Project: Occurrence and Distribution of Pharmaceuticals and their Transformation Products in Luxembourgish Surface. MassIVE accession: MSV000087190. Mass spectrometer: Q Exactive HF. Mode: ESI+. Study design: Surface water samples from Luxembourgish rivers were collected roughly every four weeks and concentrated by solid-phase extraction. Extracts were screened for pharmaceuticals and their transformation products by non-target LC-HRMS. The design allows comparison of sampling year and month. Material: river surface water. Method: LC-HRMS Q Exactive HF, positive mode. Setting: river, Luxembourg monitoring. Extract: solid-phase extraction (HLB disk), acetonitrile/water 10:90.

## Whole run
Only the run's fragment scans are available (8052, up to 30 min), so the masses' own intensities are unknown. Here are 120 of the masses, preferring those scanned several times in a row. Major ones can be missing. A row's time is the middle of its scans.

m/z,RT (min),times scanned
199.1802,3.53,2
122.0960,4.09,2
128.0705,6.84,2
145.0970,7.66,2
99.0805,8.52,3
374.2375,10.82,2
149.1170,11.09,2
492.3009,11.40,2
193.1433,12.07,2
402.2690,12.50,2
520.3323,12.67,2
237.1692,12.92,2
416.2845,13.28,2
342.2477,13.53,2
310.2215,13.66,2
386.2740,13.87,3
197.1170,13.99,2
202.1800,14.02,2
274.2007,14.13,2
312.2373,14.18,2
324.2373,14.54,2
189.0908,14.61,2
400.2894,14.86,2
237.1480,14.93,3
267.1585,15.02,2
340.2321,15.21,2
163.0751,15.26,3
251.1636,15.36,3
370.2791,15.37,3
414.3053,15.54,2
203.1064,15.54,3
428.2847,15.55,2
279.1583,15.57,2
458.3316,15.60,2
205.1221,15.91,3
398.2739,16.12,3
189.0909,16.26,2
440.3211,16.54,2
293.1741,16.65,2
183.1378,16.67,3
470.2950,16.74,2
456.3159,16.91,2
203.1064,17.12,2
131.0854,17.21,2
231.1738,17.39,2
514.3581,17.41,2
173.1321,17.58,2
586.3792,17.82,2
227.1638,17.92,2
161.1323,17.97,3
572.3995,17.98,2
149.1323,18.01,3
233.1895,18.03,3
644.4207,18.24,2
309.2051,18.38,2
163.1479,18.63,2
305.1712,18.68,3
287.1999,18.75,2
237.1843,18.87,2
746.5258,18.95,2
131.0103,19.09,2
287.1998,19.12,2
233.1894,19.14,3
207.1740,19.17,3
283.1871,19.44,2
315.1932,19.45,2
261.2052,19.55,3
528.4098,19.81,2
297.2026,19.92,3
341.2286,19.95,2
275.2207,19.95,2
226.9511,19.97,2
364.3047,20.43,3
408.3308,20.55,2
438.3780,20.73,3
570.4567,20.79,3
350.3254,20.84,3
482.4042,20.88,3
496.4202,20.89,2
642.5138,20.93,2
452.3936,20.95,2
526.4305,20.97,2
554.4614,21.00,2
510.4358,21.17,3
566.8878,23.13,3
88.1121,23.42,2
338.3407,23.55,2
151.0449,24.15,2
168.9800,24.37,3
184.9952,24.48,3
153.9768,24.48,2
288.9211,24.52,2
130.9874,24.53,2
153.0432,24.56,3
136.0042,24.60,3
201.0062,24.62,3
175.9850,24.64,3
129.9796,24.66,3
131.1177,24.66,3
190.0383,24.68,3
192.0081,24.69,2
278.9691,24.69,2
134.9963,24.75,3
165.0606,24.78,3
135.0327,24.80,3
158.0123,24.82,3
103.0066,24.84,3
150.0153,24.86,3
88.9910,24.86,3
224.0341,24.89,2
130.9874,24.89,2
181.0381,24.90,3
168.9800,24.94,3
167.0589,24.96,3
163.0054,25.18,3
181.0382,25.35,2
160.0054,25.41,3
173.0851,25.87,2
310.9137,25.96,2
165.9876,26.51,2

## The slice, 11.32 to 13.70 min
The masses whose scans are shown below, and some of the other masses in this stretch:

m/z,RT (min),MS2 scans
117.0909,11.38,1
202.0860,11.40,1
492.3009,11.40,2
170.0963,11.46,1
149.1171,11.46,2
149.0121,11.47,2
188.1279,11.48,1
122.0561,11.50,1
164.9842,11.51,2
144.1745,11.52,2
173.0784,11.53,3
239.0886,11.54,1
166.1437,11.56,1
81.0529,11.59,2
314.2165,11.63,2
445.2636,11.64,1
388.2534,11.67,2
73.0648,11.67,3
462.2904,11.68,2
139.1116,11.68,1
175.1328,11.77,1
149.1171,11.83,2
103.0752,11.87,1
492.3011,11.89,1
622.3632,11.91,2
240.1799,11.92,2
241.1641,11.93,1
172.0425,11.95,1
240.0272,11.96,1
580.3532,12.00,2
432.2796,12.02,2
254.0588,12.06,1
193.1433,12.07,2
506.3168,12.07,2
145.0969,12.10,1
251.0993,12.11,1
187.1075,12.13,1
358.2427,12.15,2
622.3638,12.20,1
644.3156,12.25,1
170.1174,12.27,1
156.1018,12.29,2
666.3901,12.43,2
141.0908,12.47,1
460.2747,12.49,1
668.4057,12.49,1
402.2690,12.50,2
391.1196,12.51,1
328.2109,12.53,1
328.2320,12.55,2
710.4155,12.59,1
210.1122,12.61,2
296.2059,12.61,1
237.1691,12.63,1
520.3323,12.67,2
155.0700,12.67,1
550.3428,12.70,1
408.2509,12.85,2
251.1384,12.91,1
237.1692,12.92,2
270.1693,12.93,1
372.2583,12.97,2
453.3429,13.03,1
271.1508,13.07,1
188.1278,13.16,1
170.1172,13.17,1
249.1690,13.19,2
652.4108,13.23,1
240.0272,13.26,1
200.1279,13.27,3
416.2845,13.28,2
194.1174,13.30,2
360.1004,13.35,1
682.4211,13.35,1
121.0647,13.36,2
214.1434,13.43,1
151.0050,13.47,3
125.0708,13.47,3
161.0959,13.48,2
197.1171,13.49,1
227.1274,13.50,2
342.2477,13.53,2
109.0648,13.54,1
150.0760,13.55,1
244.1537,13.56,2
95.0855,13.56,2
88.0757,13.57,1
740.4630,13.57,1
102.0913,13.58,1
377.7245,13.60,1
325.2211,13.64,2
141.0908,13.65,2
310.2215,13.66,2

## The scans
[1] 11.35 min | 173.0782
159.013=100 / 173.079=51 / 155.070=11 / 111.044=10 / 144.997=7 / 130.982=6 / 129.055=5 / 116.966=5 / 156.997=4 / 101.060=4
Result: Ion formula probably C6H14NaO4+. This ion alone may not settle the call. Some main peaks are unassigned, so the spectrum may be mixed.

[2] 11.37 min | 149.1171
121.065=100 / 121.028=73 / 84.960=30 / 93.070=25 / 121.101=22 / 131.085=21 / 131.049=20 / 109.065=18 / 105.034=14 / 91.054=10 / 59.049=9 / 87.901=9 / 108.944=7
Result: The ion is C7H17O3+. This ion alone may not settle the call.

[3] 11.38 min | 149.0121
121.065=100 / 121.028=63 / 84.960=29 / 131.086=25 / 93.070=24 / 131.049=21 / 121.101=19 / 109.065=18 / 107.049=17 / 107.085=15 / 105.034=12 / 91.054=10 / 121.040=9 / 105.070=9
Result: No confident match or formula.

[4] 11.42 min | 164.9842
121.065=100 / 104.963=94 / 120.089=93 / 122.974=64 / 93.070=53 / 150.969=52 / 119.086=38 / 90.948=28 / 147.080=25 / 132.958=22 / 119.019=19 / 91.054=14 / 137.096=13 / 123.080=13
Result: Reads as iron adduct ion (FeC3H9O4+). Estimated probability 0.97.

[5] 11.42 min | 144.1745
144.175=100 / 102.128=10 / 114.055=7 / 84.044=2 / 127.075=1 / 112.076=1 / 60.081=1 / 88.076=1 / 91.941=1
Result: C9H22N+; most likely C9H21N as [M+H]+. No structure assigned.

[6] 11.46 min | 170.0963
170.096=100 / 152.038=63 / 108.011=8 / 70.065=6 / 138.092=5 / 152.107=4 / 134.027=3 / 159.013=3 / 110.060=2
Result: Reads as calcium adduct ion (CaC6H16N3+). Estimated probability 0.72.

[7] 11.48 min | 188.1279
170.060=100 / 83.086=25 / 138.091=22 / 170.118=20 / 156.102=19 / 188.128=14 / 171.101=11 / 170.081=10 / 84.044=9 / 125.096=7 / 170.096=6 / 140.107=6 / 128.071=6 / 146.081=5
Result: C9H18NO3+; most likely C9H17NO3 as [M+H]+. No structure assigned.

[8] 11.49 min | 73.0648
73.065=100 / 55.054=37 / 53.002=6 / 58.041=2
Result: C4H9O+; most likely C4H8O as [M+H]+. No structure assigned. Estimated probability 0.94. Class: Organooxygen compounds.
Structure candidates for C4H8O [M+H]+, most likely first: Butanone, CCC(C)=O (0.47); 2-methylpropanal, CC(C)C=O (0.11); other (0.42)
Assigned peaks: 55.054: C4H7+ loss of H2O; 73.065: C4H9O+ precursor

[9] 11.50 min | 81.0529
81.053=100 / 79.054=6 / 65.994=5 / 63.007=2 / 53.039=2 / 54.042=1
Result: Ion formula probably C5H6N+. What was isolated is the M+1 isotope of that ion.

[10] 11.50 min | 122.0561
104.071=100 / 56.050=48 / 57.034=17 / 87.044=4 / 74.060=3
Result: Low-mass fragments fit 57.034 C3H5O+, 56.050 C3H6N+.

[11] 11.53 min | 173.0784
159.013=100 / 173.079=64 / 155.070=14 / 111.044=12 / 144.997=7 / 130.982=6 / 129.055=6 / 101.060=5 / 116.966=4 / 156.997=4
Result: Low-mass fragments fit 129.055 C6H9O3+.

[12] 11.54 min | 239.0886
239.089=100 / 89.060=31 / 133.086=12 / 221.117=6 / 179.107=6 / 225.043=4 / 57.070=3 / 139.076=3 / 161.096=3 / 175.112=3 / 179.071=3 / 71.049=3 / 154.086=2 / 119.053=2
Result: C10H16NaO5+; most likely C10H16O5 as [M+Na]+. No structure assigned. A better scan would help confirm this. Estimated probability 0.87.
Assigned peaks: 57.070: C4H9+ loss of C6H7NaO5; 71.049: C4H7O+ loss of C6H9NaO4; 89.060: C4H9O2+ loss of C6H7NaO3; 133.086: C6H13O3+ loss of C4H3NaO2; 139.076: C8H11O2+ loss of C2H5NaO3; 179.071: C10H11O3+; 239.089: C10H16NaO5+ precursor

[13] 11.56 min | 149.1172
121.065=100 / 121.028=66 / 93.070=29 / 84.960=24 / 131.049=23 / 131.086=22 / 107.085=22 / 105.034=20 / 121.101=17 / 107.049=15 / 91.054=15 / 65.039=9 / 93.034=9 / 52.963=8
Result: The ion is C7H17O3+. This ion alone may not settle the call.

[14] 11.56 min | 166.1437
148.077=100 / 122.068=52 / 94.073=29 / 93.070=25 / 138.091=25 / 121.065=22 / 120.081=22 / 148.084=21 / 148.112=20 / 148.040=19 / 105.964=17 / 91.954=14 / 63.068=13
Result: No annotation.

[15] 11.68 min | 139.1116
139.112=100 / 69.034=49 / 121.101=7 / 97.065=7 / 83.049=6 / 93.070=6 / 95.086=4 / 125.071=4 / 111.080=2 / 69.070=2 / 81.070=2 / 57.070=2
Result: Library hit: Isophorone; C9H14O; [M+H]+; CC1=CC(=O)CC(C)(C)C1. Belongs to Organic oxygen compounds / Organooxygen compounds.
Assigned peaks: 69.034: C4H5O+ loss of C5H10; 81.070: C6H9+ loss of C3H6O; 83.049: C5H7O+ loss of C4H8; 93.070: C7H9+ loss of C2H6O; 95.086: C7H11+ loss of C2H4O; 97.065: C6H9O+ loss of C3H6; 111.080: C7H11O+ loss of C2H4; 121.101: C9H13+ loss of H2O; 139.112: C9H15O+ precursor

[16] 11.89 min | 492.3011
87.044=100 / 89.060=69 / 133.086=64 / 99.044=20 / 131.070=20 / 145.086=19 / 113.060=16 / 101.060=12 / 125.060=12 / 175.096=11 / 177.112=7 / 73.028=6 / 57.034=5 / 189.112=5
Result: C20H46NO12+; most likely C20H42O12 as [M+NH4]+. No structure assigned. Estimated probability 0.98.
Assigned peaks: 57.034: C3H5O+; 73.028: C3H5O2+; 87.044: C4H7O2+; 89.060: C4H9O2+; 99.044: C5H7O2+; 101.060: C5H9O2+; 113.060: C6H9O2+; 125.060: C7H9O2+; 131.070: C6H11O3+; 133.086: C6H13O3+; 145.086: C7H13O3+; 175.096: C8H15O4+; 177.112: C8H17O4+; 189.112: C9H17O4+

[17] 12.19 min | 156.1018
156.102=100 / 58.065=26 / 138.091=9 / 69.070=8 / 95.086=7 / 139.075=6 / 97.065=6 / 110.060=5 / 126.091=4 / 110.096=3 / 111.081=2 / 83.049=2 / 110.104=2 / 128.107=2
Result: The ion is C8H14NO2+. Estimated probability 0.99.
Assigned peaks: 58.065: C3H8N+ loss of C5H6O2; 69.070: C5H9+ loss of C3H5NO2; 83.049: C5H7O+ loss of C3H7NO; 95.086: C7H11+ loss of CH3NO2; 97.065: C6H9O+ loss of C2H5NO; 110.060: C6H8NO+ loss of C2H6O; 110.096: C7H12N+ loss of CH2O2; 111.081: C7H11O+ loss of CH3NO; 126.091: C7H12NO+ loss of CH2O; 128.107: C7H14NO+ loss of CO; 138.091: C8H12NO+ loss of H2O; 139.075: C8H11O2+ loss of NH3; 156.102: C8H14NO2+ precursor

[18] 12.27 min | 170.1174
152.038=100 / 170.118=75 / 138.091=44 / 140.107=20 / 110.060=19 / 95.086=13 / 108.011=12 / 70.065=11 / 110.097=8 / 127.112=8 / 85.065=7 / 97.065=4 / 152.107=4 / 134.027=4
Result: C9H16NO2+; most likely C9H15NO2 as [M+H]+. No structure assigned.

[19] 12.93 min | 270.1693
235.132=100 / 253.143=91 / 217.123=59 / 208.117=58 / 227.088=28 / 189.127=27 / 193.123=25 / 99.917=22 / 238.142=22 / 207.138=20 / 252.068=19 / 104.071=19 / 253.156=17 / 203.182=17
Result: Ion formula probably C14H24NO4+. Estimated probability 0.88.
Assigned peaks: 104.071: C4H10NO2+ loss of C10H14O2; 189.127: C13H17O+; 193.123: C12H17O2+ loss of C2H7NO2; 207.138: C13H19O2+ loss of CH5NO2; 217.123: C14H17O2+ loss of 2 H2O + NH3; 235.132: C14H19O3+ loss of H2O + NH3; 253.143: C14H21O4+ loss of NH3

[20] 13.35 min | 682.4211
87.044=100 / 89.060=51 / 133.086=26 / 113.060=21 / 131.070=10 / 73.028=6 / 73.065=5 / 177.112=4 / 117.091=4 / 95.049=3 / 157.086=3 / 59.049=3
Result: C29H64NO16+; most likely C29H60O16 as [M+NH4]+. No structure assigned. Estimated probability 0.74.
Assigned peaks: 73.028: C3H5O2+; 73.065: C4H9O+; 87.044: C4H7O2+; 89.060: C4H9O2+; 113.060: C6H9O2+; 131.070: C6H11O3+; 133.086: C6H13O3+

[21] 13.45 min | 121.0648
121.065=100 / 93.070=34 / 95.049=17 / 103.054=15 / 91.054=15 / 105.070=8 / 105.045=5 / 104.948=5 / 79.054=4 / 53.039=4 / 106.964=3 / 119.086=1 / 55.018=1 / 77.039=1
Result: The ion is C8H9O+. Possibly formed in the source. Estimated probability 1.00.
Assigned peaks: 53.039: C4H5+ loss of C4H4O; 79.054: C6H7+ loss of C2H2O; 91.054: C7H7+ loss of CH2O; 93.070: C7H9+ loss of CO; 95.049: C6H7O+ loss of C2H2; 103.054: C8H7+ loss of H2O; 121.065: C8H9O+ precursor

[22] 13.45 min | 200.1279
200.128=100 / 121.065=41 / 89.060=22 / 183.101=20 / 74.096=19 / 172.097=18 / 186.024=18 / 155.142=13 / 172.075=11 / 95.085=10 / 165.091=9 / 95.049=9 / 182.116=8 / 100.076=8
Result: The ion is C10H18NO3+. Estimated probability 0.99. Class: Phenol ethers.
Assigned peaks: 89.060: C4H9O2+ loss of C6H9NO; 95.049: C6H7O+ loss of C4H11NO2; 95.085: C7H11+ loss of C3H7NO3; 121.065: C8H9O+; 165.091: C10H13O2+ loss of H2O + NH3; 172.097: C8H14NO3+ loss of C2H4; 183.101: C10H15O3+ loss of NH3; 200.128: C10H18NO3+ precursor

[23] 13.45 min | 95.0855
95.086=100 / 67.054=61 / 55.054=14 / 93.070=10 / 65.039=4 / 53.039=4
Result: The ion is C7H11+. Estimated probability 1.00.
Assigned peaks: 53.039: C4H5+ loss of C3H6; 55.054: C4H7+ loss of C3H4; 65.039: C5H5+ loss of C2H6; 67.054: C5H7+ loss of C2H4; 95.086: C7H11+ precursor

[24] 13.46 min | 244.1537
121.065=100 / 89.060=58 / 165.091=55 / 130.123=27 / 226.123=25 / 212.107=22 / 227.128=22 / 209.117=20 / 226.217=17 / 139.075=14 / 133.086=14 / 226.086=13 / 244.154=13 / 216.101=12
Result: The ion is C12H22NO4+. Estimated probability 0.99. Class: Phenol ethers.
Assigned peaks: 89.060: C4H9O2+ loss of C8H13NO2; 121.065: C8H9O+; 133.086: C6H13O3+ loss of C6H9NO; 139.075: C8H11O2+ loss of C4H11NO2; 165.091: C10H13O2+; 209.117: C12H17O3+ loss of H2O + NH3; 227.128: C12H19O4+ loss of NH3; 244.154: C12H22NO4+ precursor

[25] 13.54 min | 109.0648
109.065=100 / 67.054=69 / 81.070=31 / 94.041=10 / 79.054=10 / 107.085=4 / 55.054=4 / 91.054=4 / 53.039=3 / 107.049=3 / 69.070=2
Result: The ion is C7H9O+. Estimated probability 1.00.
Assigned peaks: 55.054: C4H7+ loss of C3H2O; 67.054: C5H7+ loss of C2H2O; 79.054: C6H7+ loss of CH2O; 81.070: C6H9+ loss of CO; 91.054: C7H7+ loss of H2O; 94.041: C6H6O+•; 109.065: C7H9O+ precursor

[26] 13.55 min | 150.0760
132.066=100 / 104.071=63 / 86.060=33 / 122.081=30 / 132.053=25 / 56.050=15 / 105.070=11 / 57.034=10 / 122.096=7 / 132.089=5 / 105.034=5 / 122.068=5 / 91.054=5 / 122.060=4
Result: C5H12NO4+; most likely C5H11NO4 as [M+H]+. No structure assigned. Estimated probability 0.96. Class: Carboxylic acids and derivatives.
Structure candidates for C5H11NO4 [M+H]+, most likely first: N-[1,3-dihydroxy-2-(hydroxymethyl)propan-2-yl]formamide, O=CNC(CO)(CO)CO (0.48); N-(2,3,4-trihydroxybutyl)formamide, O=CNCC(O)C(O)CO (0.10); other (0.42)
Assigned peaks: 56.050: C3H6N+ loss of C2H6O4; 57.034: C3H5O+ loss of C2H7NO3; 86.060: C4H8NO+ loss of CH2O2 + H2O; 104.071: C4H10NO2+ loss of CH2O2; 122.081: C4H12NO3+ loss of CO; 132.066: C5H10NO3+ loss of H2O

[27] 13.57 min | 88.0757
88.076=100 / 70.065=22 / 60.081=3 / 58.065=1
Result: C4H10NO+; most likely C4H9NO as [M+H]+. No structure assigned. Estimated probability 0.97.
Structure candidates for C4H9NO [M+H]+, most likely first: Morpholine, C1COCCN1 (0.22); 2-(1-Aziridinyl)ethanol, OCCN1CC1 (0.06); other (0.72)
Assigned peaks: 58.065: C3H8N+ loss of CH2O; 60.081: C3H10N+ loss of CO; 70.065: C4H8N+ loss of H2O; 88.076: C4H10NO+ precursor

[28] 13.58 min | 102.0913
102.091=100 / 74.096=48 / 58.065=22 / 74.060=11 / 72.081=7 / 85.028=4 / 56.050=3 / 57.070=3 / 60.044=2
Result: The ion is C5H12NO+. Estimated probability 1.00.
Assigned peaks: 56.050: C3H6N+ loss of C2H6O; 57.070: C4H9+ loss of CH3NO; 58.065: C3H8N+ loss of C2H4O; 60.044: C2H6NO+ loss of C3H6; 72.081: C4H10N+ loss of CH2O; 74.060: C3H8NO+ loss of C2H4; 74.096: C4H12N+ loss of CO; 102.091: C5H12NO+ precursor

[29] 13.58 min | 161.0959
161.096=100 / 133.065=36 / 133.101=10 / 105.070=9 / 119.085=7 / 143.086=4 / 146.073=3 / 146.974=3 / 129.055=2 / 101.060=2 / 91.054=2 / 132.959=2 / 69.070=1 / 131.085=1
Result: The ion is C11H13O+. Estimated probability 1.00.
Assigned peaks: 69.070: C5H9+ loss of C6H4O; 91.054: C7H7+ loss of C4H6O; 105.070: C8H9+ loss of C3H4O; 119.085: C9H11+ loss of C2H2O; 133.065: C9H9O+ loss of C2H4; 133.101: C10H13+ loss of CO; 143.086: C11H11+ loss of H2O; 161.096: C11H13O+ precursor

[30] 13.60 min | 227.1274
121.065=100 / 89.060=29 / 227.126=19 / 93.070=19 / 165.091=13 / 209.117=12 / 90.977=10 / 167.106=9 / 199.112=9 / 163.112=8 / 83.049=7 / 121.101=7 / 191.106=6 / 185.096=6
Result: The ion is C12H19O4+. Estimated probability 0.94.
Assigned peaks: 83.049: C5H7O+ loss of C7H12O3; 89.060: C4H9O2+ loss of C8H10O2; 93.070: C7H9+ loss of C5H10O4; 121.065: C8H9O+ loss of C4H10O3; 121.101: C9H13+ loss of C3H6O4; 163.112: C11H15O+ loss of CH2O2 + H2O; 165.091: C10H13O2+ loss of C2H6O2; 167.106: C10H15O2+ loss of C2H4O2; 191.106: C12H15O2+ loss of 2 H2O; 209.117: C12H17O3+ loss of H2O; 227.126: C12H19O4+ precursor

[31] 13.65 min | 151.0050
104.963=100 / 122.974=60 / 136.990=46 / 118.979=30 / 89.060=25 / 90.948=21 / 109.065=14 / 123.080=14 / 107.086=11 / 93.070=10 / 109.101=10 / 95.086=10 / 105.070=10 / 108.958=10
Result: Reads as inorganic or metal-containing ion. Estimated probability 0.80.

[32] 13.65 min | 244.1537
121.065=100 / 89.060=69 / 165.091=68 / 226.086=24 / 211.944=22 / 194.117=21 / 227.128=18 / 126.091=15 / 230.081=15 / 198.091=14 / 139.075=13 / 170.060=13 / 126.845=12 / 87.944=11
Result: The ion is C12H22NO4+. Estimated probability 0.95.
Assigned peaks: 89.060: C4H9O2+ loss of C8H13NO2; 121.065: C8H9O+; 139.075: C8H11O2+ loss of C4H11NO2; 165.091: C10H13O2+; 194.117: C11H16NO2+; 227.128: C12H19O4+ loss of NH3

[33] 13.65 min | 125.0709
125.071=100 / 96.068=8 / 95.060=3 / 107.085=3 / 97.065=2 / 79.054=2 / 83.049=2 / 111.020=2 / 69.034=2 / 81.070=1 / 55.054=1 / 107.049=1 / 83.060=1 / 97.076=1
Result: C6H9N2O+; most likely C6H8N2O as [M+H]+. No structure assigned. Estimated probability 0.85.
Structure candidates for C6H8N2O [M+H]+, most likely first: Cn1cnc(CC=O)c1 (0.23); 2-(3-methylimidazol-4-yl)acetaldehyde, Cn1cncc1CC=O (0.07); other (0.70)
Assigned peaks: 55.054: C4H7+ loss of C2H2N2O; 69.034: C4H5O+ loss of C2H4N2; 83.049: C5H7O+ loss of CH2N2; 83.060: C4H7N2+ loss of C2H2O; 95.060: C5H7N2+ loss of CH2O; 97.076: C5H9N2+ loss of CO; 125.071: C6H9N2O+ precursor

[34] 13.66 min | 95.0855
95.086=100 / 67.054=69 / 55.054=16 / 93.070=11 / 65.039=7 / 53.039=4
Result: The ion is C7H11+. Possibly formed in the source. Estimated probability 1.00.
Assigned peaks: 53.039: C4H5+ loss of C3H6; 55.054: C4H7+ loss of C3H4; 65.039: C5H5+ loss of C2H6; 67.054: C5H7+ loss of C2H4; 95.086: C7H11+ precursor

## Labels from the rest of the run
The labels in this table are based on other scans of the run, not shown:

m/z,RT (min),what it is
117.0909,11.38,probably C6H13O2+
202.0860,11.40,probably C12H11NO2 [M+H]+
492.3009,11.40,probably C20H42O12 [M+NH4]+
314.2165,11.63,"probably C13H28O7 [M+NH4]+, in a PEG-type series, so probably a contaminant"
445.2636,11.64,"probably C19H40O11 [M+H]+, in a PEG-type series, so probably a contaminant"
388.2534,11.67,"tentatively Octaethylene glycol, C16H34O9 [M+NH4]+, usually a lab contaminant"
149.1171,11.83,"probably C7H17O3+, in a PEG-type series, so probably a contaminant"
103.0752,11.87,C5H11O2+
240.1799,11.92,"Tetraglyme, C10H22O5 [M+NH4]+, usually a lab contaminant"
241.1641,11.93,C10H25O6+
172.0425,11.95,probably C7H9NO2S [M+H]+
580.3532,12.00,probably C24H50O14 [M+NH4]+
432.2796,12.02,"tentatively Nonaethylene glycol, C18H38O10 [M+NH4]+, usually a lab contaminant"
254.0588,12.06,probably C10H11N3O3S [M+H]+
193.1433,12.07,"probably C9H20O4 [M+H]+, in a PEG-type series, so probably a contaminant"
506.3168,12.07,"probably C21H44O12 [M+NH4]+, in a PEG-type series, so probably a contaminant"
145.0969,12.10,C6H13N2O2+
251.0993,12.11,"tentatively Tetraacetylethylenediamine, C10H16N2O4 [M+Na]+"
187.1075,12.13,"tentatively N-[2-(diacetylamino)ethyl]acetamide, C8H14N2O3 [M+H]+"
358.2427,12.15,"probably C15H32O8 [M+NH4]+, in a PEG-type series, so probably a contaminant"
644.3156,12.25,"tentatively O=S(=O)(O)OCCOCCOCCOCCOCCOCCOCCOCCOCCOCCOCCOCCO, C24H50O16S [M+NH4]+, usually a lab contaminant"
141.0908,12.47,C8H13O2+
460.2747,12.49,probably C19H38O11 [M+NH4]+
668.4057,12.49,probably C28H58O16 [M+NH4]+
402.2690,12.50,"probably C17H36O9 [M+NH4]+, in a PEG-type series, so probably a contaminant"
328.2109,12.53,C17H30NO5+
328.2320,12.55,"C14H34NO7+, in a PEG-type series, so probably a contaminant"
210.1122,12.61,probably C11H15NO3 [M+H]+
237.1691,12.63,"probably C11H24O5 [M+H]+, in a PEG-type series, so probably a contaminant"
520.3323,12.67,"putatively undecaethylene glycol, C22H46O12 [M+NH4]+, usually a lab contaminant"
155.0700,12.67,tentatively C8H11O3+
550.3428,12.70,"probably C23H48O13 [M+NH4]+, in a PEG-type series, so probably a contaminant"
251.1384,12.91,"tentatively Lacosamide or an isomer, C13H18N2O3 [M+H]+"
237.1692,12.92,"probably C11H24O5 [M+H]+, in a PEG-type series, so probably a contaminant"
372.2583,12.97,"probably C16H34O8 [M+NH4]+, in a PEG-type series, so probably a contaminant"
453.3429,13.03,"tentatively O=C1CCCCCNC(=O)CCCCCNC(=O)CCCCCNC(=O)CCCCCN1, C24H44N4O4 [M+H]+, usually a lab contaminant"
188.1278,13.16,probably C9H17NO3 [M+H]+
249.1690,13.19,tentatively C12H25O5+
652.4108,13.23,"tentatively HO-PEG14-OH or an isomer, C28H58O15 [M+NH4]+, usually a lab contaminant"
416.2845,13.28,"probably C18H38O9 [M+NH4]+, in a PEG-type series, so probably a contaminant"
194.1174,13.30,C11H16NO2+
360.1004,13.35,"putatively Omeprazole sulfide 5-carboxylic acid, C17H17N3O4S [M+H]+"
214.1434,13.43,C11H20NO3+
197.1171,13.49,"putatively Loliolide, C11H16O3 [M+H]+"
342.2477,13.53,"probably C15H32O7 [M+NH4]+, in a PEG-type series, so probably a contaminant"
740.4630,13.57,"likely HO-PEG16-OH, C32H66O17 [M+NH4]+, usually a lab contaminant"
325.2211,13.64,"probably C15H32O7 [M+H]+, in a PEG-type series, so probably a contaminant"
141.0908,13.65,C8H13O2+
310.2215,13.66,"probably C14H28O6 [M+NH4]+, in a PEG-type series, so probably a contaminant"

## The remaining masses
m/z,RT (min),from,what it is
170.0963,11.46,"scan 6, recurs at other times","probably a calcium adduct ion (perhaps background, or a peak's tail)"
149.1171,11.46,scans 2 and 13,"probably C7H17O3+, in a PEG-type series, so probably a contaminant"
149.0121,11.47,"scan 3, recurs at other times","no label (perhaps background, or a peak's tail)"
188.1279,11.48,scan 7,probably C9H17NO3 [M+H]+
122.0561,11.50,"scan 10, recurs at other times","no label (perhaps background, or a peak's tail)"
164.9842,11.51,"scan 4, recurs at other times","probably an iron adduct ion (perhaps background, or a peak's tail)"
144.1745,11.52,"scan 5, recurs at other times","probably C9H21N [M+H]+ (perhaps background, or a peak's tail)"
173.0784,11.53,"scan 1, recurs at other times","tentatively C6H14NaO4+ (the spectrum may be mixed) (perhaps background, or a peak's tail)"
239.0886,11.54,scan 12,probably C10H16O5 [M+Na]+
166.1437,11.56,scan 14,no label
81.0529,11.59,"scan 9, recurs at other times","perhaps an isotope peak of C5H6N+ (perhaps background, or a peak's tail)"
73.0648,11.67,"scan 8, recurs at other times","probably C4H8O [M+H]+ (perhaps background, or a peak's tail)"
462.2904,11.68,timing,"probably [M+NH4]+ of the molecule that gives 445.2636 (C19H40O11), in a PEG-type series, so probably a contaminant"
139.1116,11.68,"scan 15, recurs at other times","putatively Isophorone, C9H14O [M+H]+ (perhaps background, or a peak's tail)"
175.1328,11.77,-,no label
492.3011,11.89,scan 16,probably C20H42O12 [M+NH4]+
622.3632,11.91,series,"likely an ethoxylated polymer, one of a series with steps of C2H4O"
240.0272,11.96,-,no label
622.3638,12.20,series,"likely an ethoxylated polymer, one of a series with steps of C2H4O"
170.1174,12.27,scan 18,probably C9H15NO2 [M+H]+
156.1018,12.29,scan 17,C8H14NO2+
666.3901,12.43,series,"likely an ethoxylated polymer, one of a series with steps of C2H4O"
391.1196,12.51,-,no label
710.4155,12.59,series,"likely an ethoxylated polymer, one of a series with steps of C2H4O"
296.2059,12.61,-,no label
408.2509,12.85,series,"likely an ethoxylated polymer, one of a series with steps of C2H4O"
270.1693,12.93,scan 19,tentatively C14H24NO4+
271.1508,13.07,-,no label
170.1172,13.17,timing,probably [M+H-H2O]+ of the molecule that gives 188.1278 (C9H17NO3)
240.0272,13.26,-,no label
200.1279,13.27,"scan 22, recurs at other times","C10H18NO3+ (perhaps background, or a peak's tail)"
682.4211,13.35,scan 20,"probably C29H60O16 [M+NH4]+, in a PEG-type series, so probably a contaminant"
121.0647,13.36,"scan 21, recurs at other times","C8H9O+ (perhaps background, or a peak's tail)"
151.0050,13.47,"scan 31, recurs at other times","probably an inorganic or metal-containing ion (perhaps background, or a peak's tail)"
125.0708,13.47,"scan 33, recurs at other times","probably C6H8N2O [M+H]+ (perhaps background, or a peak's tail)"
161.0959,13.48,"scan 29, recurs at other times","C11H13O+ (perhaps background, or a peak's tail)"
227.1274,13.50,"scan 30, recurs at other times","C12H19O4+ (perhaps background, or a peak's tail)"
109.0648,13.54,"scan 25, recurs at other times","C7H9O+ (perhaps background, or a peak's tail)"
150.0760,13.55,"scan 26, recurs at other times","probably C5H11NO4 [M+H]+ (perhaps background, or a peak's tail)"
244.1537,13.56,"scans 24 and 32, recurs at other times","C12H22NO4+ (perhaps background, or a peak's tail)"
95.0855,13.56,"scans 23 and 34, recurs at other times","C7H11+ (perhaps background, or a peak's tail)"
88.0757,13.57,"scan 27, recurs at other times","probably C4H9NO [M+H]+ (perhaps background, or a peak's tail)"
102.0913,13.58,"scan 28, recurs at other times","C5H12NO+ (perhaps background, or a peak's tail)"
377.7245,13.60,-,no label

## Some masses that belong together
- At 11.64 min, 2 masses probably come from one molecule, C19H40O11, in a PEG-type series, so probably a contaminant: 445.2636 [M+H]+ and 462.2904 [M+NH4]+.
- At 13.16 min, 2 masses probably come from one molecule, C9H17NO3: 188.1278 [M+H]+ and 170.1172 [M+H-H2O]+.